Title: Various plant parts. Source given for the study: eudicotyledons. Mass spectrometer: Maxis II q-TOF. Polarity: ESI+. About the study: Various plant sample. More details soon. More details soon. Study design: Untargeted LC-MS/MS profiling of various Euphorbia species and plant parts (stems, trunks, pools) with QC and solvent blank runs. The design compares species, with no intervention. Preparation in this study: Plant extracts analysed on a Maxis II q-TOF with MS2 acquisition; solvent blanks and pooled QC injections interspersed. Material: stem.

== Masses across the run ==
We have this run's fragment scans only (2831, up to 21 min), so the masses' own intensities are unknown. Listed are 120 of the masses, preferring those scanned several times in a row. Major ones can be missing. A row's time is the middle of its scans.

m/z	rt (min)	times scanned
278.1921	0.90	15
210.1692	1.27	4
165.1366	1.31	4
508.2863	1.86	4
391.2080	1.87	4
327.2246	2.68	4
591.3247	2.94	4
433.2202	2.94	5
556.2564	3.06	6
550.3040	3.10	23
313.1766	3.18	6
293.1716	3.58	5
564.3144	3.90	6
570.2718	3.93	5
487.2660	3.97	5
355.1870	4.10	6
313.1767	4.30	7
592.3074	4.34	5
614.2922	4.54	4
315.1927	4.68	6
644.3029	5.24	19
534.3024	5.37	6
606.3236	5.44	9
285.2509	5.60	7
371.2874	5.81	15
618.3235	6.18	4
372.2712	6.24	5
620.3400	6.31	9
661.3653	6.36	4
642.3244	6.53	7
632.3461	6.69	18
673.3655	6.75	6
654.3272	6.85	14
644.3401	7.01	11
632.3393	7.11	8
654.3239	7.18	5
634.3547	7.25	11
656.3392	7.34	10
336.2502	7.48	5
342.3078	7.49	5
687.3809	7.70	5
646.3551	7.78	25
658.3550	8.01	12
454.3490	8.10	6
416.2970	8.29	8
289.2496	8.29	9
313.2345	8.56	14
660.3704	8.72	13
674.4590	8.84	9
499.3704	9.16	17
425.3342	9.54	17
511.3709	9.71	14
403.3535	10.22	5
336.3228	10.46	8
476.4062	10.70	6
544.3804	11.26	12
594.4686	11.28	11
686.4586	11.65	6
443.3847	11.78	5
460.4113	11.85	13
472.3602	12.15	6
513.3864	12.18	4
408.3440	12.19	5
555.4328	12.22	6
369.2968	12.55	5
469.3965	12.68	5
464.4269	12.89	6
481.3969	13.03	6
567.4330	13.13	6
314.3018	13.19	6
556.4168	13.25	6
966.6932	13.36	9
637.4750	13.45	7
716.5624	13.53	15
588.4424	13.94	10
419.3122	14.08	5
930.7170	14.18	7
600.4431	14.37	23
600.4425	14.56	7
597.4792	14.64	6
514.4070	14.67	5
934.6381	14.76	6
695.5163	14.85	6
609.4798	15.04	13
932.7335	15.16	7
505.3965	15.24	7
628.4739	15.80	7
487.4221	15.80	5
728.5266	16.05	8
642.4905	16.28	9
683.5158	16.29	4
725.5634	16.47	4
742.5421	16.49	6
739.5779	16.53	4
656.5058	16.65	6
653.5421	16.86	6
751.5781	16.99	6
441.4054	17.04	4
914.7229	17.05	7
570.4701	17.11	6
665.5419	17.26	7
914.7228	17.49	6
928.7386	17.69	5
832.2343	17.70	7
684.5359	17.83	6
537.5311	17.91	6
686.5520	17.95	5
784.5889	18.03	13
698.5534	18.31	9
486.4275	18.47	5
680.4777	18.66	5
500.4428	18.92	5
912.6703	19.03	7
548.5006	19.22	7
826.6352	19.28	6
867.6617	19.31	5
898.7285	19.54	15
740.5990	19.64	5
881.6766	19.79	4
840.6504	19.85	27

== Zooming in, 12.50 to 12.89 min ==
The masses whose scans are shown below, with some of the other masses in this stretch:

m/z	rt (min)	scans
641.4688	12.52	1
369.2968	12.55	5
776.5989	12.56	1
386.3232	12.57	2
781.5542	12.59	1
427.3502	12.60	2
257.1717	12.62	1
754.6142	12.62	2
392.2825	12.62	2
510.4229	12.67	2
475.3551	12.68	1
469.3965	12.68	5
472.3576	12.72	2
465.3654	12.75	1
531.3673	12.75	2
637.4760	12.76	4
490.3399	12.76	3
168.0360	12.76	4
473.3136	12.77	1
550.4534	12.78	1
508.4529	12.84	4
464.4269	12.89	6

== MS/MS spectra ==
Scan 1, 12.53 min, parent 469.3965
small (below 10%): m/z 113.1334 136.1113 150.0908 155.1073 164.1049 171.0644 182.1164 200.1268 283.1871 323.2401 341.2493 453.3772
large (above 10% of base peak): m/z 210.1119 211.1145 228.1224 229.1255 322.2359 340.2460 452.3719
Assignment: Ion C27H53N2O4+, likely [M+NH4]+ of C27H49NO4; structure open. A better scan would help confirm this.
Peak assignments: 452.3719 C27H50NO4+ loss of NH3 | 340.2460 C19H34NO4+ | 228.1224 C11H18NO4+ | 210.1119 C11H16NO3+ | 200.1268 C10H18NO3+ | 182.1164 C10H16NO2+ | 171.0644 C8H11O4+ | 136.1113 C9H14N+ | 113.1334 C8H17+

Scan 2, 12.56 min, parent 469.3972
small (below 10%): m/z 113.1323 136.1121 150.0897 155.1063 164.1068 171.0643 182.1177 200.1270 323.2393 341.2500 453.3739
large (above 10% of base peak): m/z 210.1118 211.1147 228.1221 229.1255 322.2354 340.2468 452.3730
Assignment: Ion C27H53N2O4+, likely [M+NH4]+ of C27H49NO4; structure open.
Peak assignments: 452.3730 C27H50NO4+ loss of NH3 | 340.2468 C19H34NO4+ | 228.1221 C11H18NO4+ | 210.1118 C11H16NO3+ | 182.1177 C10H16NO2+ | 164.1068 C10H14NO+ | 136.1121 C9H14N+ | 113.1323 C8H17+

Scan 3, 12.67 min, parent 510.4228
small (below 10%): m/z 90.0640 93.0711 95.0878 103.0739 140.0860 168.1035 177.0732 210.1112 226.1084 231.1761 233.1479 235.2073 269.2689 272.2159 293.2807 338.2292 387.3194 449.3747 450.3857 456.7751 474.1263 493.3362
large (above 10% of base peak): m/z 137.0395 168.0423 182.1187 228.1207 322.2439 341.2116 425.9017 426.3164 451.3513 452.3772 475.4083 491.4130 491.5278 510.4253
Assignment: Neutral losses: C3H9N to 451.3513. By mass alone: 93.0711 C7H9+. No formula scored well. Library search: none.

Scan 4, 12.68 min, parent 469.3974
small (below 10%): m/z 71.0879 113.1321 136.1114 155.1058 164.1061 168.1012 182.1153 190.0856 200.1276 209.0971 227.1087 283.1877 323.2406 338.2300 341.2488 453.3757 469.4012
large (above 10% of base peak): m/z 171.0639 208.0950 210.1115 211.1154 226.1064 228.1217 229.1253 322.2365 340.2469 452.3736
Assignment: Best ion formula, uncertain: C27H53N2O4+. A better scan would help confirm this.
Peak assignments: 469.4012 precursor | 452.3736 C27H50NO4+ loss of NH3 | 340.2469 C19H34NO4+ | 228.1217 C11H18NO4+ | 226.1064 C11H16NO4+ | 210.1115 C11H16NO3+ | 208.0950 C11H14NO3+ | 182.1153 C10H16NO2+ | 171.0639 C8H11O4+ | 136.1114 C9H14N+ | 113.1321 C8H17+

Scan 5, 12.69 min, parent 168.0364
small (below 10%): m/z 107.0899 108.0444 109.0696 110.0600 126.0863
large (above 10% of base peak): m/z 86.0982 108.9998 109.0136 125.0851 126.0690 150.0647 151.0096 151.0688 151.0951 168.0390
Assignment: Neutral losses: NH3 to 151.0096. No formula scored well. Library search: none.

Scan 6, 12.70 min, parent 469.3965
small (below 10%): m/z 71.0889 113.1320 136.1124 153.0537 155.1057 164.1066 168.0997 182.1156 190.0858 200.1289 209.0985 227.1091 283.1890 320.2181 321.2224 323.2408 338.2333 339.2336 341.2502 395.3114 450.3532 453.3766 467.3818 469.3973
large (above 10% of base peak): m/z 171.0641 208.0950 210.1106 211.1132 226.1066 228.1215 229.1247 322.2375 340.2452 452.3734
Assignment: Best ion formula, uncertain: C27H53N2O4+. A better scan would help confirm this.
Peak assignments: 469.3973 precursor | 452.3734 C27H50NO4+ loss of NH3 | 340.2452 C19H34NO4+ | 283.1890 C16H27O4+ | 228.1215 C11H18NO4+ | 226.1066 C11H16NO4+ | 210.1106 C11H16NO3+ | 208.0950 C11H14NO3+ | 190.0858 C11H12NO2+ | 182.1156 C10H16NO2+ | 171.0641 C8H11O4+ | 136.1124 C9H14N+ | 113.1320 C8H17+

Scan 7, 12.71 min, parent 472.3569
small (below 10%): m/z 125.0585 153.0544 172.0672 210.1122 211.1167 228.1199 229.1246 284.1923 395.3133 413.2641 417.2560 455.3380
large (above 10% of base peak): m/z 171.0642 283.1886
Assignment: Best ion formula, uncertain: C26H50NO6+.
Peak assignments: 395.3133 C24H43O4+ loss of C2H7NO2 | 283.1886 C16H27O4+ | 171.0642 C8H11O4+ | 153.0544 C8H9O3+

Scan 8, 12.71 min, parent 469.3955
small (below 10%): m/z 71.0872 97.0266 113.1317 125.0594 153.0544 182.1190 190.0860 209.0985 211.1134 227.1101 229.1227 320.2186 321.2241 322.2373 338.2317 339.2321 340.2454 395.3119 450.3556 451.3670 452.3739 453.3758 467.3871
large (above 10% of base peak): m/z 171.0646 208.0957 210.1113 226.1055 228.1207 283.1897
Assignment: Best ion formula, uncertain: C27H53N2O4+. A better scan would help confirm this.
Peak assignments: 452.3739 C27H50NO4+ loss of NH3 | 395.3119 C24H43O4+ loss of C3H10N2 | 340.2454 C19H34NO4+ | 283.1897 C16H27O4+ | 228.1207 C11H18NO4+ | 226.1055 C11H16NO4+ | 210.1113 C11H16NO3+ | 208.0957 C11H14NO3+ | 190.0860 C11H12NO2+ | 171.0646 C8H11O4+ | 153.0544 C8H9O3+ | 113.1317 C8H17+

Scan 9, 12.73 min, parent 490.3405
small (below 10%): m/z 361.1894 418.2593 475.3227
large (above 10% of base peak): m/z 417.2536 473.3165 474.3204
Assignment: Neutral losses: NH3 to 473.3165. Candidate ion formulas, none certain: C31H44N3O2+, score 0.42. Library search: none.

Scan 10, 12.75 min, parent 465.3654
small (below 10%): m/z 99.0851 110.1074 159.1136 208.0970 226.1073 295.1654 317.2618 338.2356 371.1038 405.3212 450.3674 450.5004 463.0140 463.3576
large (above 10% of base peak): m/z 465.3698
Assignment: Best ion formula, uncertain: C30H50NaO2+. Another ion of the same compound would help confirm this.

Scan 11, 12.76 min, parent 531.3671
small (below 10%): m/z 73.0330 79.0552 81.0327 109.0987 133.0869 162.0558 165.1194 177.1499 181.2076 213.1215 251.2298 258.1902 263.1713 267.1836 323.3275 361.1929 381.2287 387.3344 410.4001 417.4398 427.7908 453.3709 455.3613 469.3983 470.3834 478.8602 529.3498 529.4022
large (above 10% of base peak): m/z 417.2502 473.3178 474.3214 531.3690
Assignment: Best ion formula, uncertain: C30H52NaO6+.
Peak assignments: 531.3690 precursor | 473.3178 C27H46NaO5+ loss of C3H6O | 453.3709 C29H50NaO2+ loss of CH2O4

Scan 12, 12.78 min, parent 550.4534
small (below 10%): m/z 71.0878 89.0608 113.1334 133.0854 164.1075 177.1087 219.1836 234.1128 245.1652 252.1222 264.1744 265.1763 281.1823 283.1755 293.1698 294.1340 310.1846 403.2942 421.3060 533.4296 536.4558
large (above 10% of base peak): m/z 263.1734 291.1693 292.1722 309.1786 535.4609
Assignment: Candidate ion formulas, none certain: C32H60N3O4+, score 0.15. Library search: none.

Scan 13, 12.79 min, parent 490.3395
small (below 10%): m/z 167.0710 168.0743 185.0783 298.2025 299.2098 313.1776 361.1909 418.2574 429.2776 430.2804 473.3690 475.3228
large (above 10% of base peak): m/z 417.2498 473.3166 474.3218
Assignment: Candidate ion formulas, none certain: C31H44N3O2+, score 0.38. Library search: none.

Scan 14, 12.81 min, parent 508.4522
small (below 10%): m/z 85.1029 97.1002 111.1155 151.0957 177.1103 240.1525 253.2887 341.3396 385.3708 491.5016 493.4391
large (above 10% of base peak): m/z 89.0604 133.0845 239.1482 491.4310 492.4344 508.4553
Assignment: Ion C28H62NO6+, likely [M+NH4]+ of C28H58O6; structure open. Likely class: Organooxygen compounds.
Peak assignments: 508.4553 precursor | 491.4310 C28H59O6+ loss of NH3 | 239.1482 C10H23O6+ | 151.0957 C6H15O4+
Ranked candidates for C28H58O6 [M+NH4]+: 2-[2-[2-[2-(2-octadecoxyethoxy)ethoxy]ethoxy]ethoxy]ethanol, CCCCCCCCCCCCCCCCCCOCCOCCOCCOCCOCCO 0.44 | none of these 0.56

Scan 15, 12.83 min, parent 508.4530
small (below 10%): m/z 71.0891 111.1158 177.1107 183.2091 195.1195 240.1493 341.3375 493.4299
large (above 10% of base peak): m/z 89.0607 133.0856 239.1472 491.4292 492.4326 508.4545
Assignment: Ion C28H62NO6+, likely [M+NH4]+ of C28H58O6; structure open. Likely class: Organooxygen compounds.
Peak assignments: 508.4545 precursor | 491.4292 C28H59O6+ loss of NH3 | 239.1472 C10H23O6+
Ranked candidates for C28H58O6 [M+NH4]+: 2-[2-[2-[2-(2-octadecoxyethoxy)ethoxy]ethoxy]ethoxy]ethanol, CCCCCCCCCCCCCCCCCCOCCOCCOCCOCCOCCO 0.44 | none of these 0.56

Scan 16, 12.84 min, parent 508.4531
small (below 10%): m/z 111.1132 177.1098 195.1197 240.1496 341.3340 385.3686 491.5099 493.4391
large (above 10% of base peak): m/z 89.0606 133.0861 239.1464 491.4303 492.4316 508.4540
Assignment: Ion C28H62NO6+, likely [M+NH4]+ of C28H58O6; structure open. Likely class: Organooxygen compounds.
Peak assignments: 508.4540 precursor | 491.4303 C28H59O6+ loss of NH3 | 239.1464 C10H23O6+
Ranked candidates for C28H58O6 [M+NH4]+: 2-[2-[2-[2-(2-octadecoxyethoxy)ethoxy]ethoxy]ethoxy]ethanol, CCCCCCCCCCCCCCCCCCOCCOCCOCCOCCOCCO 0.44 | none of these 0.56

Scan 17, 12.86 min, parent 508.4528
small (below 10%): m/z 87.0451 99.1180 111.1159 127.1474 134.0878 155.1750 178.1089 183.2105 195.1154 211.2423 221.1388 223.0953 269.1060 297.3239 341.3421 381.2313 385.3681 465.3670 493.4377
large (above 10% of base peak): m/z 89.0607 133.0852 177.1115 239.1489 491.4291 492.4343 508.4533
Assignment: Ion C28H62NO6+, likely [M+NH4]+ of C28H58O6; structure open. Likely class: Organooxygen compounds.
Peak assignments: 508.4533 precursor | 491.4291 C28H59O6+ loss of NH3 | 239.1489 C10H23O6+
Ranked candidates for C28H58O6 [M+NH4]+: 2-[2-[2-[2-(2-octadecoxyethoxy)ethoxy]ethoxy]ethoxy]ethanol, CCCCCCCCCCCCCCCCCCOCCOCCOCCOCCOCCO 0.44 | none of these 0.56

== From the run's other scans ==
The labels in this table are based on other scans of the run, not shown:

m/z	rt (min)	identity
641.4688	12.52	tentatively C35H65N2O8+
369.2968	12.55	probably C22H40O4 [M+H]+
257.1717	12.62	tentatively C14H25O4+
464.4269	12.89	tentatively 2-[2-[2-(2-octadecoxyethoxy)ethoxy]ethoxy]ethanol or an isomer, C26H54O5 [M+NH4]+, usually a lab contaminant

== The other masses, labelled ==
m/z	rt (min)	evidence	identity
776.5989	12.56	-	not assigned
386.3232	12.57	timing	probably [M+NH4]+ of the molecule that gives 369.2968 (C22H40O4)
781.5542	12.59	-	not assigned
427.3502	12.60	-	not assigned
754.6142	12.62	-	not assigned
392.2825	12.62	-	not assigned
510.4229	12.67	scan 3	not assigned
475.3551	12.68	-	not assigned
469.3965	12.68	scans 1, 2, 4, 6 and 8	probably C27H49NO4 [M+NH4]+
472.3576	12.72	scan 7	tentatively C26H50NO6+
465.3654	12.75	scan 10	tentatively C30H50NaO2+
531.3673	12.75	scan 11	tentatively C30H52NaO6+
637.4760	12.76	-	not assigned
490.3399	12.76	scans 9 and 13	not assigned
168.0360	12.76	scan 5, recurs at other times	not assigned (perhaps background, or a peak's tail)
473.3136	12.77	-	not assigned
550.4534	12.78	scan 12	not assigned
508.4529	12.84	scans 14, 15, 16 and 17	probably C28H58O6 [M+NH4]+

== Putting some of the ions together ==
- At 12.55 min, 2 masses probably come from one molecule, C22H40O4: 369.2968 [M+H]+ and 386.3232 [M+NH4]+.